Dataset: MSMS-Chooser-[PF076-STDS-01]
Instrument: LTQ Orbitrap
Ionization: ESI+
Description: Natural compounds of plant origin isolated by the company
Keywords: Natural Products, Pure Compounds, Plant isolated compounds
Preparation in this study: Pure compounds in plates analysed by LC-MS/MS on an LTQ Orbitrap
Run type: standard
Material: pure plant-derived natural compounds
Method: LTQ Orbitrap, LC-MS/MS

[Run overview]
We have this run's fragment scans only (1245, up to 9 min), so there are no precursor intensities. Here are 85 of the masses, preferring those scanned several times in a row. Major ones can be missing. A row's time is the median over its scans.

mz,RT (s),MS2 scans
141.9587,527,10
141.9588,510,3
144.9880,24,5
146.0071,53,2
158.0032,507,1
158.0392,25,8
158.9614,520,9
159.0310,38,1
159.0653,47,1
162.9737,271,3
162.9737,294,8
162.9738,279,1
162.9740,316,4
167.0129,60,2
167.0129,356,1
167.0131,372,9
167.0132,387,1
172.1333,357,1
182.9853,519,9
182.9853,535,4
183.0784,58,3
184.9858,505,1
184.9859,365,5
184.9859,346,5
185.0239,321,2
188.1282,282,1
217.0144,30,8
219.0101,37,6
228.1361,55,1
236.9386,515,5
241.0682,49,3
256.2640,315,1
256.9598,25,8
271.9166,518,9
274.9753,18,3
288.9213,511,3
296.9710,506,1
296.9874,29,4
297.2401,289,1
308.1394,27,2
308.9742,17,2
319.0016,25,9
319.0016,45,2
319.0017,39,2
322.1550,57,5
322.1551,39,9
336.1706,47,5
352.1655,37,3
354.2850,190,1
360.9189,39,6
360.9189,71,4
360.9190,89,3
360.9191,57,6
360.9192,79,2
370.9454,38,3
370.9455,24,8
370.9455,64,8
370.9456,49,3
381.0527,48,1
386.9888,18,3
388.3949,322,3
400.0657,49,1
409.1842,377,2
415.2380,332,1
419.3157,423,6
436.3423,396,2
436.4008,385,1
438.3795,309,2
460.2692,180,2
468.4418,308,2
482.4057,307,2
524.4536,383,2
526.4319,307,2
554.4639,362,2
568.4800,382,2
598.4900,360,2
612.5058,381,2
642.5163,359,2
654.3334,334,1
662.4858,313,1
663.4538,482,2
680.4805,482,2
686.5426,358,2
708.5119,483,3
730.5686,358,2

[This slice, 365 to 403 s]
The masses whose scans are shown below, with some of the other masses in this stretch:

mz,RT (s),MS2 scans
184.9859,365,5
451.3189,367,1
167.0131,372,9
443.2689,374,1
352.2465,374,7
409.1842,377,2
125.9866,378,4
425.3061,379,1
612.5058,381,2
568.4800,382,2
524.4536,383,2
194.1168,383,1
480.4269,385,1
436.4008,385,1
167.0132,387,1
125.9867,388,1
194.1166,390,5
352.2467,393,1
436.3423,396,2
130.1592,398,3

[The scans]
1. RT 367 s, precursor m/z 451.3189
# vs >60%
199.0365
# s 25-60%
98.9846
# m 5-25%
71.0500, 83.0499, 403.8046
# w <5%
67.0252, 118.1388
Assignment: Formula candidates: C23H48O6P+, score 0.46.

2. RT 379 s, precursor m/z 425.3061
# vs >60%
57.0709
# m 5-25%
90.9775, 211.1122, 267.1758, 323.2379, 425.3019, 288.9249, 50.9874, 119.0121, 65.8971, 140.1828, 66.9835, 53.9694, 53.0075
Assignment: Best ion formula, uncertain: C28H41O3+.
Peaks: 425.3019 C28H41O3+ (precursor) | 323.2379 C23H31O+ | 267.1758 C19H23O+ | 211.1122 C15H15O+ | 57.0709 C4H9+

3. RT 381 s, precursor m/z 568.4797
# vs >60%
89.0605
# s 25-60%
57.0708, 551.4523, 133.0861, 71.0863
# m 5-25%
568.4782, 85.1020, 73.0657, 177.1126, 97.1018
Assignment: [M+NH4]+ of C30H62O8; a weak lead is CCCCCCCCCCCCCCCCOCCOCCOCCOCCOCCOCCOCCO or something close to it. Class: Organooxygen compounds.
Peaks: 568.4782 C30H66NO8+ (precursor) | 551.4523 C30H63O8+ (NH3 lost) | 97.1018 C7H13+ | 85.1020 C6H13+ | 73.0657 C4H9O+ | 71.0863 C5H11+ | 57.0708 C4H9+

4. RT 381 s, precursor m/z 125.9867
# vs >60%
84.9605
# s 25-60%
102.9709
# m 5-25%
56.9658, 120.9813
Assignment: Reads as calcium adduct ion (CaC3H4NO2+).

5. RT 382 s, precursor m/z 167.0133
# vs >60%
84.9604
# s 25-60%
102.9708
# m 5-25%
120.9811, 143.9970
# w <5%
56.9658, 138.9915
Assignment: Reads as inorganic or metal-containing ion.

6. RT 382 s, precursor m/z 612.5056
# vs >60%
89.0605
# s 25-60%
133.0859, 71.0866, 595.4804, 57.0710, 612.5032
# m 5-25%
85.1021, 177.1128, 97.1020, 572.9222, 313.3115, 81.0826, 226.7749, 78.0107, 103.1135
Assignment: Ion C32H70NO9+, likely [M+NH4]+ of C32H66O9; structure open. Class: Organooxygen compounds.
Ranked candidates for C32H66O9 [M+NH4]+: CCCCCCCCCCCCCCCCOCCOCCOCCOCCOCCOCCOCCOCCO: 0.53 | not listed: 0.47
Peaks: 612.5032 C32H70NO9+ (precursor) | 595.4804 C32H67O9+ (NH3 lost) | 313.3115 C20H41O2+ | 97.1020 C7H13+ | 85.1021 C6H13+ | 71.0866 C5H11+ | 57.0710 C4H9+

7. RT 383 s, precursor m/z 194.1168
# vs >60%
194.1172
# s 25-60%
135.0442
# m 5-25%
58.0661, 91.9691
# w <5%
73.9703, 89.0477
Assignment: Ion C11H16NO2+, likely [M+H]+ of C11H15NO2; structure open.
Peaks: 194.1172 C11H16NO2+ (precursor) | 135.0442 C8H7O2+ (C3H9N lost) | 58.0661 C3H8N+

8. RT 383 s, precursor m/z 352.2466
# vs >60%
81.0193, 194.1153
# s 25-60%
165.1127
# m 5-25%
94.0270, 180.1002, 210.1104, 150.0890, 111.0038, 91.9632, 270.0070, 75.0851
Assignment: Ion C18H35NNaO4+, likely [M+Na]+ of C18H35NO4; structure open.
Ranked candidates for C18H35NO4 [M+Na]+: CCCCCCCCC1OOC(CCCCCCCC(N)=O)O1 (in silico): 0.19 | not listed: 0.81
Peaks: 210.1104 C9H17NNaO3+ | 194.1153 C9H17NNaO2+ | 180.1002 C8H15NNaO2+ | 165.1127 C7H17O4+ | 150.0890 C7H13NNaO+ | 94.0270 C3H5NNaO+

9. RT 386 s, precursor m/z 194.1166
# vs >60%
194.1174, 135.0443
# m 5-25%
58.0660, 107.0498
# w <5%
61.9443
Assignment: [M]+ of C11H16NO2; best candidate, uncertain: (4-carboxyphenyl)methyl-trimethylazanium, C[N+](C)(C)Cc1ccc(C(=O)O)cc1.
Ranked candidates for C11H16NO2 [M]+: (4-carboxyphenyl)methyl-trimethylazanium, C[N+](C)(C)Cc1ccc(C(=O)O)cc1: 0.58 | (3-carboxyphenyl)methyl-trimethylazanium, C[N+](C)(C)Cc1cccc(C(=O)O)c1: 0.06 | not listed: 0.36
Peaks: 194.1174 C11H16NO2+ (precursor) | 135.0443 C8H7O2+ (C3H9N lost) | 107.0498 C7H7O+ (C4H9NO lost) | 58.0660 C3H8N+

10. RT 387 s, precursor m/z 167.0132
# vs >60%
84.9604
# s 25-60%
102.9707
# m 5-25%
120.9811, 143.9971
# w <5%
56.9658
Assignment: Reads as inorganic or metal-containing ion.

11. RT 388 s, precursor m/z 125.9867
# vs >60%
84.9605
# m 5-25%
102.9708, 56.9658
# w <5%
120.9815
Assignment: Reads as calcium adduct ion (CaC3H4NO2+).

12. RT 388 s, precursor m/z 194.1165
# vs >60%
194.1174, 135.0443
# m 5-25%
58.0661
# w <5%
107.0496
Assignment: [M]+ of C11H16NO2; best candidate, uncertain: (4-carboxyphenyl)methyl-trimethylazanium, C[N+](C)(C)Cc1ccc(C(=O)O)cc1.
Ranked candidates for C11H16NO2 [M]+: (4-carboxyphenyl)methyl-trimethylazanium, C[N+](C)(C)Cc1ccc(C(=O)O)cc1: 0.58 | (3-carboxyphenyl)methyl-trimethylazanium, C[N+](C)(C)Cc1cccc(C(=O)O)c1: 0.06 | not listed: 0.36
Peaks: 194.1174 C11H16NO2+ (precursor) | 135.0443 C8H7O2+ (C3H9N lost) | 107.0496 C7H7O+ (C4H9NO lost) | 58.0661 C3H8N+

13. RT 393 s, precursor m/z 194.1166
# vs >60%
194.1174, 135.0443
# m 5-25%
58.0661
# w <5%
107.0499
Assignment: [M]+ of C11H16NO2; best candidate, uncertain: (4-carboxyphenyl)methyl-trimethylazanium, C[N+](C)(C)Cc1ccc(C(=O)O)cc1.
Ranked candidates for C11H16NO2 [M]+: (4-carboxyphenyl)methyl-trimethylazanium, C[N+](C)(C)Cc1ccc(C(=O)O)cc1: 0.58 | (3-carboxyphenyl)methyl-trimethylazanium, C[N+](C)(C)Cc1cccc(C(=O)O)c1: 0.06 | not listed: 0.36
Peaks: 194.1174 C11H16NO2+ (precursor) | 135.0443 C8H7O2+ (C3H9N lost) | 107.0499 C7H7O+ (C4H9NO lost) | 58.0661 C3H8N+

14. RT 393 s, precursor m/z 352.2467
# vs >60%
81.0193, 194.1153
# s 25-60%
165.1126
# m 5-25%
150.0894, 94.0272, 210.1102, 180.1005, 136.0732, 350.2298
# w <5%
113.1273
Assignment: Ion C18H35NNaO4+, likely [M+Na]+ of C18H35NO4; structure open.
Ranked candidates for C18H35NO4 [M+Na]+: CCCCCCCCC1OOC(CCCCCCCC(N)=O)O1 (in silico): 0.19 | not listed: 0.81
Peaks: 210.1102 C9H17NNaO3+ | 194.1153 C9H17NNaO2+ | 180.1005 C8H15NNaO2+ | 165.1126 C7H17O4+ | 150.0894 C7H13NNaO+ | 136.0732 C6H11NNaO+ | 94.0272 C3H5NNaO+

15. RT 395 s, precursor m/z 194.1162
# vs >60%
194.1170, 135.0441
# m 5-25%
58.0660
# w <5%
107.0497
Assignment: [M]+ of C11H16NO2; best candidate, uncertain: (4-carboxyphenyl)methyl-trimethylazanium, C[N+](C)(C)Cc1ccc(C(=O)O)cc1.
Ranked candidates for C11H16NO2 [M]+: (4-carboxyphenyl)methyl-trimethylazanium, C[N+](C)(C)Cc1ccc(C(=O)O)cc1: 0.58 | (3-carboxyphenyl)methyl-trimethylazanium, C[N+](C)(C)Cc1cccc(C(=O)O)c1: 0.06 | not listed: 0.36
Peaks: 194.1170 C11H16NO2+ (precursor) | 135.0441 C8H7O2+ (C3H9N lost) | 107.0497 C7H7O+ (C4H9NO lost) | 58.0660 C3H8N+

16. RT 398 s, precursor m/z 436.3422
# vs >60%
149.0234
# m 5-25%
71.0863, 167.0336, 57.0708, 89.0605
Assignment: Ion C26H46NO4+, likely [M+NH4]+ of C26H42O4; structure open. Class: Benzene and substituted derivatives.
Ranked candidates for C26H42O4 [M+NH4]+: Dinonyl phthalate, CCCCCCCCCOC(=O)c1ccccc1C(=O)OCCCCCCCCC: 0.11 | Octyl decyl phthalate, CCCCCCCCCCOC(=O)c1ccccc1C(=O)OCCCCCCCC: 0.05 | 1-O-heptyl 2-O-undecyl benzene-1,2-dicarboxylate, CCCCCCCCCCCOC(=O)c1ccccc1C(=O)OCCCCCCC: 0.04 | bis(2-ethylheptyl) benzene-1,2-dicarboxylate, CCCCCC(CC)COC(=O)c1ccccc1C(=O)OCC(CC)CCCCC: 0.03 | not listed: 0.77
Peaks: 167.0336 C8H7O4+ | 149.0234 C8H5O3+ | 71.0863 C5H11+ | 57.0708 C4H9+

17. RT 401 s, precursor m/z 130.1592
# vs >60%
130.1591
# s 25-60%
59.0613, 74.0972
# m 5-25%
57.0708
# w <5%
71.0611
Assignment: The ion is C8H20N+. Class: Organonitrogen compounds.
Peaks: 130.1591 C8H20N+ (precursor) | 74.0972 C4H12N+ (C4H8 lost) | 57.0708 C4H9+ (C4H11N lost)

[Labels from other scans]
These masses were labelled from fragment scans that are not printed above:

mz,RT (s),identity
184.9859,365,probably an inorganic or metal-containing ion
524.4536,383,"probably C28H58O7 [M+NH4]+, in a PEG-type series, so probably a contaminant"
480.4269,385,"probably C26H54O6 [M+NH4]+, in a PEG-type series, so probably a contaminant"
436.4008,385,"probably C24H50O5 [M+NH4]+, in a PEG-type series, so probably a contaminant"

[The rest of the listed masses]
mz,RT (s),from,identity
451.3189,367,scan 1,not assigned
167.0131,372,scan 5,probably an inorganic or metal-containing ion
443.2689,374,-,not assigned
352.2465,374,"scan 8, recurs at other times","probably C18H35NO4 [M+Na]+ (perhaps background, or a peak's tail)"
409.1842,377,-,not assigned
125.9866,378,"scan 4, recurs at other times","probably a calcium adduct ion (perhaps background, or a peak's tail)"
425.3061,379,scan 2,tentatively C28H41O3+
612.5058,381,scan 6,"probably C32H66O9 [M+NH4]+, in a PEG-type series, so probably a contaminant"
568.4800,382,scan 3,"tentatively CCCCCCCCCCCCCCCCOCCOCCOCCOCCOCCOCCOCCO or an isomer, C30H62O8 [M+NH4]+, usually a lab contaminant"
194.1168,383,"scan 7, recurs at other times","probably C11H15NO2 [M+H]+ (perhaps background, or a peak's tail)"
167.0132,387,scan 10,probably an inorganic or metal-containing ion
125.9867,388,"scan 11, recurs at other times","probably a calcium adduct ion (perhaps background, or a peak's tail)"
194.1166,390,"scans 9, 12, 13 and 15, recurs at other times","tentatively (4-carboxyphenyl)methyl-trimethylazanium, C11H16NO2 [M]+, usually a lab contaminant (perhaps background, or a peak's tail)"
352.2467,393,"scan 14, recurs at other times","probably C18H35NO4 [M+Na]+ (perhaps background, or a peak's tail)"
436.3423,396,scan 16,probably C26H42O4 [M+NH4]+
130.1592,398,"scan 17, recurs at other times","C8H20N+ (perhaps background, or a peak's tail)"